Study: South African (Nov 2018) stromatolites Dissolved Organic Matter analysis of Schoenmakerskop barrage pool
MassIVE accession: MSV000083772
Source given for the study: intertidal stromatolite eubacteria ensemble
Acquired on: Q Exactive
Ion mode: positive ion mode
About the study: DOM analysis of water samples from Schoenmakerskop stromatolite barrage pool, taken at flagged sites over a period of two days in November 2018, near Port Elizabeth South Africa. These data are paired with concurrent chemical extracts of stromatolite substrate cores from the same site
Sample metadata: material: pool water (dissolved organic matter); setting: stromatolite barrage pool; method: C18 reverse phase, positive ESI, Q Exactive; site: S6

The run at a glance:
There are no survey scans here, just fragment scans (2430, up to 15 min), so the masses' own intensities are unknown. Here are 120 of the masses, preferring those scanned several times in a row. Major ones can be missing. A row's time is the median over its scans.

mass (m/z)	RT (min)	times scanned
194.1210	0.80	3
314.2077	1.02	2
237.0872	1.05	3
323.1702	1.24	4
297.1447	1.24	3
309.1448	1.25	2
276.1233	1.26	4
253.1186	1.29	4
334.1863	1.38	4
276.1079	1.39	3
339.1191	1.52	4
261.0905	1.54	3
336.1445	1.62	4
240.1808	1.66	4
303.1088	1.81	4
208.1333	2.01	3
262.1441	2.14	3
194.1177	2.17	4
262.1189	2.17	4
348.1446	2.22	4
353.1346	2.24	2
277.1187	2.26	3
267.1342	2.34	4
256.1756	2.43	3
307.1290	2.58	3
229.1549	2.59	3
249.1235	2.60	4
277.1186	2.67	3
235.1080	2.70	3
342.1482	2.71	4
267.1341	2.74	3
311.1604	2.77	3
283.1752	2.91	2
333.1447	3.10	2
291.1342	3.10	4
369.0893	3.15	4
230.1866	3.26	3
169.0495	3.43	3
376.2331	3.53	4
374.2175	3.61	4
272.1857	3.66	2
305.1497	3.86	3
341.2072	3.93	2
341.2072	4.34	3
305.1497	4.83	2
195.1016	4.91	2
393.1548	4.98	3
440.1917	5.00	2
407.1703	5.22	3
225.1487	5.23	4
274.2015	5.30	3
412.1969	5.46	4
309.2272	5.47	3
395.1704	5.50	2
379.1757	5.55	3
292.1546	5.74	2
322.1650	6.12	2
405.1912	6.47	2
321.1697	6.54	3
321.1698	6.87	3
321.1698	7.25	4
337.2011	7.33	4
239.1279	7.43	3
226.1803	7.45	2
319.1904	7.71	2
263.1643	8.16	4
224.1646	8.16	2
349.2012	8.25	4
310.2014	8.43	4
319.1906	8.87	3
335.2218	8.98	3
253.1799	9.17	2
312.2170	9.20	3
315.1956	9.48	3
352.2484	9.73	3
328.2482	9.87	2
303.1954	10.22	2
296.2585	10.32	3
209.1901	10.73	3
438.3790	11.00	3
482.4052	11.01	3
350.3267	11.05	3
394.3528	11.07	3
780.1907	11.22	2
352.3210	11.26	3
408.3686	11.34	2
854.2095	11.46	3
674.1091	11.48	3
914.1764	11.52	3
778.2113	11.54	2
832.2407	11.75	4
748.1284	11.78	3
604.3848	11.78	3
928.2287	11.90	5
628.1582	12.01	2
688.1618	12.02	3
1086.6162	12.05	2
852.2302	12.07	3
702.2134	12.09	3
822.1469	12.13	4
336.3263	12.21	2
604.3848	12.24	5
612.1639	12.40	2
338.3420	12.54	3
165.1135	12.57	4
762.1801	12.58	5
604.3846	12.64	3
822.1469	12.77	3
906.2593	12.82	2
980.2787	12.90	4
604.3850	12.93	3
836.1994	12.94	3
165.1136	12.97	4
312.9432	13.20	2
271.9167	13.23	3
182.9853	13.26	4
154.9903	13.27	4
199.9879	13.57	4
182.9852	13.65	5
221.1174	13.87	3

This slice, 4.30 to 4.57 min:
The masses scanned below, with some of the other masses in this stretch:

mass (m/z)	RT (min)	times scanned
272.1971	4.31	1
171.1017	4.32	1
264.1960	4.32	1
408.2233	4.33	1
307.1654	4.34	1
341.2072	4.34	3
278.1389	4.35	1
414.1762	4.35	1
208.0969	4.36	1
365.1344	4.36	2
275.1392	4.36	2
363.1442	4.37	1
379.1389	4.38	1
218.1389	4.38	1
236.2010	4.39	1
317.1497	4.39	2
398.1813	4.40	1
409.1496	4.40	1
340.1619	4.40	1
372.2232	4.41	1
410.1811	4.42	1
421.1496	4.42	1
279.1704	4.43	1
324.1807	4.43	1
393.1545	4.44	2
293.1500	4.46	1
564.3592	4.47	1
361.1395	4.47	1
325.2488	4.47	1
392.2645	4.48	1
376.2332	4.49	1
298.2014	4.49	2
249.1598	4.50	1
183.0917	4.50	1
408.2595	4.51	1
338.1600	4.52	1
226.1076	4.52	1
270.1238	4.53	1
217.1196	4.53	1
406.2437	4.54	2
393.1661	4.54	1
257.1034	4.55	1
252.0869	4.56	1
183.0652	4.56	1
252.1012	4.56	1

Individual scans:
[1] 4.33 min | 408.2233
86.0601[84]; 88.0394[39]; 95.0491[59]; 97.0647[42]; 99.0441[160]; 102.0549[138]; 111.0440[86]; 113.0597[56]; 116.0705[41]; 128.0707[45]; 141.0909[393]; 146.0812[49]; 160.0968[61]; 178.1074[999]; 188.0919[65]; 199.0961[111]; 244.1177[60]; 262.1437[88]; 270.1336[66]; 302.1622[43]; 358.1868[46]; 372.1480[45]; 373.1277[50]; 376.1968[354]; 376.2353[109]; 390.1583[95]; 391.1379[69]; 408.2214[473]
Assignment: Tentative composition C18H34NO9+.
Peaks: m/z 86.0601 C4H8NO+ | m/z 95.0491 C6H7O+ | m/z 97.0647 C6H9O+ | m/z 99.0441 C5H7O2+ | m/z 102.0549 C4H8NO2+ | m/z 111.0440 C6H7O2+ | m/z 113.0597 C6H9O2+ | m/z 116.0705 C5H10NO2+ | m/z 128.0707 C6H10NO2+ | m/z 141.0909 C8H13O2+ | m/z 146.0812 C6H12NO3+ | m/z 160.0968 C7H14NO3+ | m/z 178.1074 C7H16NO4+ | m/z 188.0919 C8H14NO4+ | m/z 199.0961 C10H15O4+ | m/z 244.1177 C11H18NO5+ | m/z 262.1437 C15H20NO3+ | m/z 358.1868 C17H28NO7+ | m/z 376.1968 C17H30NO8+ (loss of CH4O) | m/z 408.2214 C18H34NO9+ precursor

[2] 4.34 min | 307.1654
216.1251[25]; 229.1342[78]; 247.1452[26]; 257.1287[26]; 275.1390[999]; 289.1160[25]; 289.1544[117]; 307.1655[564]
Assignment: C16H23N2O4+; most likely C16H22N2O4 as [M+H]+. No structure assigned.
Peaks: m/z 229.1342 C14H17N2O+ (loss of C2H6O3) | m/z 275.1390 C15H19N2O3+ (loss of CH4O) | m/z 289.1544 C16H21N2O3+ (loss of H2O) | m/z 307.1655 C16H23N2O4+ precursor

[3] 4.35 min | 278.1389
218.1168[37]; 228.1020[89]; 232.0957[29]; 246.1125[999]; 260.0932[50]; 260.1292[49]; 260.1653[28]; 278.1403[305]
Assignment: C15H20NO4+; most likely C15H19NO4 as [M+H]+. No structure assigned.
Peaks: m/z 228.1020 C14H14NO2+ | m/z 246.1125 C14H16NO3+ (loss of CH4O) | m/z 278.1403 C15H20NO4+ precursor

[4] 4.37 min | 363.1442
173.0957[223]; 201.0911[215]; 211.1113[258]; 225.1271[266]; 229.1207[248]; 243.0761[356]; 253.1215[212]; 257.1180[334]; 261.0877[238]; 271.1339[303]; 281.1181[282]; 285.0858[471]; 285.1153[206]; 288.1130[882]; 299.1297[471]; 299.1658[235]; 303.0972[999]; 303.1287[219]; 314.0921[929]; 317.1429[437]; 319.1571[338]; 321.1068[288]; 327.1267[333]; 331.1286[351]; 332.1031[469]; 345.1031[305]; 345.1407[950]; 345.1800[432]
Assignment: Mass differences fit C2H5NO2 to 288.1130, C6H10O5 to 201.0911.

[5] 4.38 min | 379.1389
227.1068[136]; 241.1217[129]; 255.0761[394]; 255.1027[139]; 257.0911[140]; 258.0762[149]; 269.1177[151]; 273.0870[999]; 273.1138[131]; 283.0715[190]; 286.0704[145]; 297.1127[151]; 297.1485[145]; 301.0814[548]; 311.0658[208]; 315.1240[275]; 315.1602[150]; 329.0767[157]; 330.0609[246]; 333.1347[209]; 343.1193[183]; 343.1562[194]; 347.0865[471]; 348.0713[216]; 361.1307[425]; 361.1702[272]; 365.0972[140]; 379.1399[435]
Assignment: Ion formula C19H23O8+; adduct and structure open.

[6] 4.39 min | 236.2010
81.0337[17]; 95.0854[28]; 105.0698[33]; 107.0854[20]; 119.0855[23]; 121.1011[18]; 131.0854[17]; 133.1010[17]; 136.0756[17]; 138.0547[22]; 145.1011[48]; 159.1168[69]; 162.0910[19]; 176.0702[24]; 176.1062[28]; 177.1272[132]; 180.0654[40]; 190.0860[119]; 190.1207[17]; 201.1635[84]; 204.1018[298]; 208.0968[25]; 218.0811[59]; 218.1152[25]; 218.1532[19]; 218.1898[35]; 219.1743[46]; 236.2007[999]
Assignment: Tentative composition C15H26NO+.

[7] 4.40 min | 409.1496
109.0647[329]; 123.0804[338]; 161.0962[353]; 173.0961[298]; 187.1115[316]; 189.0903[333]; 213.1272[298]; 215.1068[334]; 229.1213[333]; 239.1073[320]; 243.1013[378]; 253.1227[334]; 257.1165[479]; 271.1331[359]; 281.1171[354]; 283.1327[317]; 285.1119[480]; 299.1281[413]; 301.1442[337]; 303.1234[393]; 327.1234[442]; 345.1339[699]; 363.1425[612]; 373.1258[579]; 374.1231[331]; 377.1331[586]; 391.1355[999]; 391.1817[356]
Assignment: C20H25O9+; most likely C20H24O9 as [M+H]+. No structure assigned.
Peaks: m/z 109.0647 C7H9O+ | m/z 161.0962 C11H13O+ | m/z 173.0961 C12H13O+ | m/z 187.1115 C13H15O+ | m/z 189.0903 C12H13O2+ | m/z 213.1272 C15H17O+ | m/z 215.1068 C14H15O2+ | m/z 229.1213 C15H17O2+ | m/z 239.1073 C16H15O2+ | m/z 243.1013 C15H15O3+ | m/z 253.1227 C17H17O2+ | m/z 257.1165 C16H17O3+ | m/z 271.1331 C17H19O3+ | m/z 281.1171 C18H17O3+ | m/z 283.1327 C18H19O3+ | m/z 285.1119 C17H17O4+ | m/z 299.1281 C18H19O4+ | m/z 301.1442 C18H21O4+ | m/z 303.1234 C17H19O5+ | m/z 327.1234 C19H19O5+ | m/z 345.1339 C19H21O6+ (loss of CH2O2 + H2O)
Chance of each structure for C20H24O9 [M+H]+: Eurycomanone, C=C1C(O)C2(O)OCC34C(CC5C(C)=CC(=O)C(O)C5(C)C23)OC(=O)C(O)C14O 0.44 | CC1C(=O)OC2C(O)C34C5CC(C(C)(C)C)C36CC(=O)OC6OC4(C(=O)O5)C12O 0.07 | CC1=CC(=O)C(O)C2(C)C1CC1OC(=O)C(O)C3(O)C(C)C4(O)C(=O)OCC13C42 0.05 | something else 0.44

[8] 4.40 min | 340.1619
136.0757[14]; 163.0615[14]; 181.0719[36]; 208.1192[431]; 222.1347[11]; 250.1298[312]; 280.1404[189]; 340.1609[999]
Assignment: Mass differences fit C2H4O2 to 280.1404, C5H8O4 to 208.1192.

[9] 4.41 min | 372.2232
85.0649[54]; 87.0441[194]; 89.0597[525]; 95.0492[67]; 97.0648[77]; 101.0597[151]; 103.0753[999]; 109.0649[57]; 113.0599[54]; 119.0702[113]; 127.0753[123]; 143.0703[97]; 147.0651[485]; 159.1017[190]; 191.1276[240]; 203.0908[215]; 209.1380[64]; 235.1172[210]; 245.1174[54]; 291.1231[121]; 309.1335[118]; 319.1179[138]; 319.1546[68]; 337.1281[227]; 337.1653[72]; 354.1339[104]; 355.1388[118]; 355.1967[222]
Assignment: C15H34NO9+; most likely C15H30O9 as [M+NH4]+. No structure assigned.
Peaks: m/z 85.0649 C5H9O+ | m/z 87.0441 C4H7O2+ | m/z 89.0597 C4H9O2+ | m/z 95.0492 C6H7O+ | m/z 97.0648 C6H9O+ | m/z 101.0597 C5H9O2+ | m/z 103.0753 C5H11O2+ | m/z 109.0649 C7H9O+ | m/z 113.0599 C6H9O2+ | m/z 119.0702 C5H11O3+ | m/z 127.0753 C7H11O2+ | m/z 143.0703 C7H11O3+ | m/z 147.0651 C6H11O4+ | m/z 159.1017 C8H15O3+ | m/z 191.1276 C9H19O4+ | m/z 203.0908 C9H15O5+ | m/z 209.1380 C9H21O5+ | m/z 355.1967 C15H31O9+ (loss of NH3)

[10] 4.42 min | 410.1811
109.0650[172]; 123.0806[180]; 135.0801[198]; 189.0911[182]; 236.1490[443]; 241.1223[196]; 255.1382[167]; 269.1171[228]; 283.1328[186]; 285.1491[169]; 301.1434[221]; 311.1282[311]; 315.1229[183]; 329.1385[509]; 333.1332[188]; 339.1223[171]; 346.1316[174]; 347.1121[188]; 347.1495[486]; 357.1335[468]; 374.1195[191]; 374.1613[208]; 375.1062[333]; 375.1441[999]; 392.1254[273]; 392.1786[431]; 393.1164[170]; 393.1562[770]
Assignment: Ion formula C20H28NO8+; adduct and structure open.
Peaks: m/z 109.0650 C7H9O+ | m/z 135.0801 C9H11O+ | m/z 189.0911 C12H13O2+ | m/z 236.1490 C10H22NO5+ | m/z 241.1223 C16H17O2+ | m/z 255.1382 C17H19O2+ | m/z 269.1171 C17H17O3+ | m/z 283.1328 C18H19O3+ | m/z 285.1491 C18H21O3+ | m/z 301.1434 C18H21O4+ | m/z 311.1282 C19H19O4+ | m/z 315.1229 C18H19O5+ | m/z 329.1385 C19H21O5+ | m/z 333.1332 C18H21O6+ (loss of C2H7NO2) | m/z 339.1223 C20H19O5+ | m/z 347.1121 C18H19O7+ | m/z 347.1495 C19H23O6+ (loss of CH5NO2) | m/z 357.1335 C20H21O6+ (loss of 2 H2O + NH3) | m/z 375.1441 C20H23O7+ (loss of H2O + NH3)

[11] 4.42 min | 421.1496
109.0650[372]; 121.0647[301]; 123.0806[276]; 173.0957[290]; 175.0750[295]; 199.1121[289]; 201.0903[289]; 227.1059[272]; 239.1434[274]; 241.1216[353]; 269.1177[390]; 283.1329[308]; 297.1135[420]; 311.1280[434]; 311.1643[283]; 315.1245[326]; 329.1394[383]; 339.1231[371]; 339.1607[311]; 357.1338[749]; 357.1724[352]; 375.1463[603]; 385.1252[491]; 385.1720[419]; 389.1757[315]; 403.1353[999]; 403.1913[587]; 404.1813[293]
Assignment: Mass differences fit HCl to 385.1720, CH2O2 + H2O to 357.1338. Fragments with one fitting formula: 173.0957 C12H13O+, 121.0647 C8H9O+, 109.0650 C7H9O+.

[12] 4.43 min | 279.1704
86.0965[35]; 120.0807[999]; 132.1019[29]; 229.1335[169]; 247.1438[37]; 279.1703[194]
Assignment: Tentatively H-Phe-Leu-OH, CC(C)CC(NC(=O)C(N)Cc1ccccc1)C(=O)O or a related isomer (C15H22N2O3, [M+H]+). Class: Carboxylic acids and derivatives.
Peaks: m/z 120.0807 C8H10N+ | m/z 229.1335 C14H17N2O+ | m/z 279.1703 C15H23N2O3+ precursor

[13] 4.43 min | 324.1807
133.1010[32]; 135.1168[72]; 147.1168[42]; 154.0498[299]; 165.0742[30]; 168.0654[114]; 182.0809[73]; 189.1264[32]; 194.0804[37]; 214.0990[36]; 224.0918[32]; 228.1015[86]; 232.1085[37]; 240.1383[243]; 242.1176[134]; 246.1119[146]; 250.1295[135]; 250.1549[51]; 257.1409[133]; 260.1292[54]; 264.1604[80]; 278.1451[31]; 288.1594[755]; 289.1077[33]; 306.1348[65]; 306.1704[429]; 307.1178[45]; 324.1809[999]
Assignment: C17H26NO5+; most likely C17H25NO5 as [M+H]+. No structure assigned.
Peaks: m/z 133.1010 C10H13+ | m/z 135.1168 C10H15+ | m/z 147.1168 C11H15+ | m/z 154.0498 C7H8NO3+ | m/z 168.0654 C8H10NO3+ | m/z 182.0809 C9H12NO3+ | m/z 189.1264 C13H17O+ | m/z 194.0804 C10H12NO3+ | m/z 224.0918 C11H14NO4+ | m/z 228.1015 C14H14NO2+ | m/z 240.1383 C16H18NO+ | m/z 242.1176 C15H16NO2+ | m/z 246.1119 C14H16NO3+ | m/z 257.1409 C16H19NO2+• | m/z 288.1594 C17H22NO3+ (loss of 2 H2O) | m/z 306.1704 C17H24NO4+ (loss of H2O) | m/z 324.1809 C17H26NO5+ precursor

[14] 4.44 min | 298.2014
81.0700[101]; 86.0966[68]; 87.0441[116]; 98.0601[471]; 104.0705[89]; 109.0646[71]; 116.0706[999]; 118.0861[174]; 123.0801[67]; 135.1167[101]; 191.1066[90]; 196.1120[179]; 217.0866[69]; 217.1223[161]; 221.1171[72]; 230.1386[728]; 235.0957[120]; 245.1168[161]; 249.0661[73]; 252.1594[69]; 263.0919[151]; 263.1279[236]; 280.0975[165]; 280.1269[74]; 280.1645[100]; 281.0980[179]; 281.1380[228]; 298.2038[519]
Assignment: C16H28NO4+; most likely C16H27NO4 as [M+H]+. No structure assigned.
Peaks: m/z 81.0700 C6H9+ | m/z 86.0966 C5H12N+ | m/z 87.0441 C4H7O2+ | m/z 98.0601 C5H8NO+ | m/z 104.0705 C4H10NO2+ | m/z 109.0646 C7H9O+ | m/z 116.0706 C5H10NO2+ | m/z 118.0861 C5H12NO2+ | m/z 135.1167 C10H15+ | m/z 196.1120 C14H14N+ | m/z 217.1223 C14H17O2+ | m/z 221.1171 C13H17O3+ | m/z 230.1386 C11H20NO4+ (loss of C5H8) | m/z 252.1594 C14H22NO3+ (loss of C2H6O) | m/z 298.2038 C16H28NO4+ precursor

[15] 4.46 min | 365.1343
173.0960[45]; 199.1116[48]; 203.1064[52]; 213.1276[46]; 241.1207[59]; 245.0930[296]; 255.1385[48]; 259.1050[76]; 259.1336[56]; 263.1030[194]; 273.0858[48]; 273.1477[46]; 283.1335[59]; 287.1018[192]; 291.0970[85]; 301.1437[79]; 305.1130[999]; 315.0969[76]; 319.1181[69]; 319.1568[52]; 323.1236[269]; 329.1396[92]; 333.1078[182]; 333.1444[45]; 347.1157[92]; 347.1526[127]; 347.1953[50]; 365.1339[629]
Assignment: C17H21N2O7+; most likely C17H20N2O7 as [M+H]+. No structure assigned.
Peaks: m/z 173.0960 C12H13O+ | m/z 199.1116 C14H15O+ | m/z 203.1064 C13H15O2+ | m/z 213.1276 C15H17O+ | m/z 259.1336 C16H19O3+ | m/z 263.1030 C13H15N2O4+ | m/z 287.1018 C15H15N2O4+ (loss of C2H6O3) | m/z 291.0970 C14H15N2O5+ (loss of C3H6O2) | m/z 305.1130 C15H17N2O5+ (loss of C2H4O2) | m/z 315.0969 C16H15N2O5+ | m/z 323.1236 C15H19N2O6+ (loss of C2H2O) | m/z 333.1078 C16H17N2O6+ (loss of CH4O) | m/z 365.1339 C17H21N2O7+ precursor

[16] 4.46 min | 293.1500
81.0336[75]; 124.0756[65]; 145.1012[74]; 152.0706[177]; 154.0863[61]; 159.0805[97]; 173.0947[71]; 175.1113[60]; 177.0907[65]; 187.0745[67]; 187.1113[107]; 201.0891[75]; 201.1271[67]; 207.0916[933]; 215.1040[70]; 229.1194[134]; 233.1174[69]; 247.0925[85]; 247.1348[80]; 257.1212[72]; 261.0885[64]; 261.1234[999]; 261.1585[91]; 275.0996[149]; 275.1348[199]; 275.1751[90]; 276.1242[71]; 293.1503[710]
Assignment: C15H21N2O4+; most likely C15H20N2O4 as [M+H]+. No structure assigned. This scan alone may not settle the call.
Peaks: m/z 81.0336 C5H5O+ | m/z 124.0756 C7H10NO+ | m/z 145.1012 C11H13+ | m/z 152.0706 C8H10NO2+ | m/z 154.0863 C8H12NO2+ | m/z 159.0805 C11H11O+ | m/z 175.1113 C12H15O+ | m/z 177.0907 C11H13O2+ | m/z 187.0745 C12H11O2+ | m/z 187.1113 C13H15O+ | m/z 201.1271 C14H17O+ (loss of CH4N2O3) | m/z 207.0916 C14H11N2+ | m/z 233.1174 C14H17O3+ (loss of CH4N2O) | m/z 261.1234 C14H17N2O3+ (loss of CH4O) | m/z 293.1503 C15H21N2O4+ precursor

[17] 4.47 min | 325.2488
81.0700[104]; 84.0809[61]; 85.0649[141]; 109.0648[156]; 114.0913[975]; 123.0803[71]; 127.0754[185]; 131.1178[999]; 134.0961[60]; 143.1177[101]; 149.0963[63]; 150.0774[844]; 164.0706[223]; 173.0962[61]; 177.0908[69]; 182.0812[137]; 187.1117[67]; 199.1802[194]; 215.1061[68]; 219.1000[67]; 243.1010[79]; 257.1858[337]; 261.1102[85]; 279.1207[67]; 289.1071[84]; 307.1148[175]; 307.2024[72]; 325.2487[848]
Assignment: Tentative composition C18H33N2O3+.
Peaks: m/z 81.0700 C6H9+ | m/z 84.0809 C5H10N+ | m/z 85.0649 C5H9O+ | m/z 109.0648 C7H9O+ | m/z 114.0913 C6H12NO+ | m/z 127.0754 C7H11O2+ | m/z 131.1178 C6H15N2O+ | m/z 134.0961 C9H12N+ | m/z 143.1177 C7H15N2O+ | m/z 149.0963 C10H13O+ | m/z 164.0706 C9H10NO2+ | m/z 173.0962 C12H13O+ | m/z 177.0908 C11H13O2+ | m/z 182.0812 C9H12NO3+ | m/z 199.1802 C11H23N2O+ | m/z 257.1858 C13H25N2O3+ (loss of C5H8) | m/z 325.2487 C18H33N2O3+ precursor

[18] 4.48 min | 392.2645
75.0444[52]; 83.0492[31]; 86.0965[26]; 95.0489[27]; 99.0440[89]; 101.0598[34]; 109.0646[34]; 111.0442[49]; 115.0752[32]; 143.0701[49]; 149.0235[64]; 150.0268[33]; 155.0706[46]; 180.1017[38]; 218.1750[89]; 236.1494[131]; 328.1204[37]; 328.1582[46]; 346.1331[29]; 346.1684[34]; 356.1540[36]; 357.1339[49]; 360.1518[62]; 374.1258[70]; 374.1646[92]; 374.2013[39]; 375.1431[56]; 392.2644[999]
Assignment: Tentative composition C19H38NO7+. The call may need more than this one scan.
Peaks: m/z 75.0444 C3H7O2+ | m/z 83.0492 C5H7O+ | m/z 95.0489 C6H7O+ | m/z 99.0440 C5H7O2+ | m/z 101.0598 C5H9O2+ | m/z 109.0646 C7H9O+ | m/z 111.0442 C6H7O2+ | m/z 115.0752 C6H11O2+ | m/z 143.0701 C7H11O3+ | m/z 149.0235 C8H5O3+ | m/z 155.0706 C8H11O3+ | m/z 180.1017 C10H14NO2+ | m/z 218.1750 C11H24NO3+ | m/z 236.1494 C10H22NO5+ | m/z 392.2644 C19H38NO7+ precursor

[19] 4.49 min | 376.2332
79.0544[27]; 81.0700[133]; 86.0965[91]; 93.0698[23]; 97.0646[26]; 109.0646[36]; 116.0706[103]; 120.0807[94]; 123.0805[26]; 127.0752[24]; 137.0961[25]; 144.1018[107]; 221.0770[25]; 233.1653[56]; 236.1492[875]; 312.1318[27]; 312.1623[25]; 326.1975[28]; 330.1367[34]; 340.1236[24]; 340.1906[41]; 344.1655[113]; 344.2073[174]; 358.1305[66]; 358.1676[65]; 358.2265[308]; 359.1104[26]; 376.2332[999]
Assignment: Mass differences fit CH4O to 344.2073. Fragments with one fitting formula: 144.1018 C7H14NO2+, 120.0807 C8H10N+, 116.0706 C5H10NO2+, 86.0965 C5H12N+, 81.0700 C6H9+.

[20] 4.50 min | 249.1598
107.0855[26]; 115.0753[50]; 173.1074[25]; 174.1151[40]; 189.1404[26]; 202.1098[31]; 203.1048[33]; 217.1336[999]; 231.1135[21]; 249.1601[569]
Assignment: C14H21N2O2+; most likely C14H20N2O2 as [M+H]+. No structure assigned.
Peaks: m/z 115.0753 C6H11O2+ | m/z 217.1336 C13H17N2O+ (loss of CH4O) | m/z 249.1601 C14H21N2O2+ precursor

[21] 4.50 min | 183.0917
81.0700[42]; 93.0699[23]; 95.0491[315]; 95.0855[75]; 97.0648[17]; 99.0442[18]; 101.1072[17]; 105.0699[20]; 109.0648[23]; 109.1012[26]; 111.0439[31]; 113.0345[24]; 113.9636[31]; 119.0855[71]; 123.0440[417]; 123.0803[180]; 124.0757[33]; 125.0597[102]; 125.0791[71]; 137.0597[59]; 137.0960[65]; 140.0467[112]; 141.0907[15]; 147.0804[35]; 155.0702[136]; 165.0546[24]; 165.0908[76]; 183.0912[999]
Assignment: Fragments with one fitting formula: 119.0855 C9H11+, 109.1012 C8H13+, 95.0855 C7H11+, 93.0699 C7H9+, 81.0700 C6H9+.

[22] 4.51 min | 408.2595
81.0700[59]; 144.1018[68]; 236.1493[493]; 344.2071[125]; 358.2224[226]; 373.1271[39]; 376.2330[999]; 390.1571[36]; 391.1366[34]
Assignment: Tentative composition C19H38NO8+.
Peaks: m/z 81.0700 C6H9+ | m/z 144.1018 C7H14NO2+ | m/z 236.1493 C10H22NO5+ | m/z 344.2071 C17H30NO6+ | m/z 358.2224 C18H32NO6+ | m/z 376.2330 C18H34NO7+ (loss of CH4O)

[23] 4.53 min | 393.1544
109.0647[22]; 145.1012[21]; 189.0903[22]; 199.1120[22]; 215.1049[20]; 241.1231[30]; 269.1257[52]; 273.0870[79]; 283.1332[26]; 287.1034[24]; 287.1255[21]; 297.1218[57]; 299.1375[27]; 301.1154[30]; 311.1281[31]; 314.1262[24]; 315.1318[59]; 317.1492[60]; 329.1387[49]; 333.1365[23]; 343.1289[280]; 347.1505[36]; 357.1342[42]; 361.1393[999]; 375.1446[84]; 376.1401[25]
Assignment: Ion formula C20H25O8+; adduct and structure open. This scan alone may not settle the call. Much of the strong signal is not assigned to this ion.

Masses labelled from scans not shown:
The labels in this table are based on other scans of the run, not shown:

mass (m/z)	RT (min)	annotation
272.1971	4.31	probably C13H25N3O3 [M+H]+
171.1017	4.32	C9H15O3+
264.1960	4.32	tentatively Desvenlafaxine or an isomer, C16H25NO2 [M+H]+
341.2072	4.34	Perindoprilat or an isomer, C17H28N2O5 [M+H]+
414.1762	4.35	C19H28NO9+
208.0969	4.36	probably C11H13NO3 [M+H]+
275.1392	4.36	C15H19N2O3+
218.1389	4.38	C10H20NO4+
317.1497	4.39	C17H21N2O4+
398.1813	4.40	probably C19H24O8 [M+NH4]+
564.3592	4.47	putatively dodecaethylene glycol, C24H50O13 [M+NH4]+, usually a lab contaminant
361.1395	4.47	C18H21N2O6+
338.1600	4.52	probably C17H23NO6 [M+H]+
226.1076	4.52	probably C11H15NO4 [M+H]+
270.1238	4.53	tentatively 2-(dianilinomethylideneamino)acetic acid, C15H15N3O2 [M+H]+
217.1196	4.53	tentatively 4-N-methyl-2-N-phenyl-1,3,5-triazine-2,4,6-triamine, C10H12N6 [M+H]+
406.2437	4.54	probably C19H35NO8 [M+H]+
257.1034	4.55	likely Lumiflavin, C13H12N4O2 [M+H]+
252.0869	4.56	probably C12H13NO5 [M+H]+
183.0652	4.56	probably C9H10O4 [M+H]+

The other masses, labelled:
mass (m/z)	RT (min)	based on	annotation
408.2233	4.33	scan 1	tentatively C18H34NO9+
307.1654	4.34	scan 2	probably C16H22N2O4 [M+H]+
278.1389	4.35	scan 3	probably C15H19NO4 [M+H]+
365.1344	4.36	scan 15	probably C17H20N2O7 [M+H]+
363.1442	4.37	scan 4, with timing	probably [M+H-H2O]+ of the molecule that gives 398.1813 (C19H24O8)
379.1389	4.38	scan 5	probably C19H23O8+
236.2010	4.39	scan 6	tentatively C15H26NO+
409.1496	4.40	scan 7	probably C20H24O9 [M+H]+
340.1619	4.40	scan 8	unknown
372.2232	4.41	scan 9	probably C15H30O9 [M+NH4]+
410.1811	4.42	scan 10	C20H28NO8+
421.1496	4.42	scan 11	unknown
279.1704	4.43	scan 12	tentatively H-Phe-Leu-OH or an isomer, C15H22N2O3 [M+H]+
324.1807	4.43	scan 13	probably C17H25NO5 [M+H]+
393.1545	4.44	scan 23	probably C20H25O8+ (the spectrum may be mixed)
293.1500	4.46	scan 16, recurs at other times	probably C15H20N2O4 [M+H]+ (perhaps background, or a peak's tail)
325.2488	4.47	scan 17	tentatively C18H33N2O3+
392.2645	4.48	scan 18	tentatively C19H38NO7+
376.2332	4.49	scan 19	unknown
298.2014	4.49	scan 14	probably C16H27NO4 [M+H]+
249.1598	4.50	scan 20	probably C14H20N2O2 [M+H]+
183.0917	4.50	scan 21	unknown
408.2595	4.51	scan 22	tentatively C19H38NO8+
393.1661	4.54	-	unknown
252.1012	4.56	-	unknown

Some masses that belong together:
- At 4.40 min, 2 masses probably come from one molecule, C19H24O8: 398.1813 [M+NH4]+ and 363.1442 [M+H-H2O]+.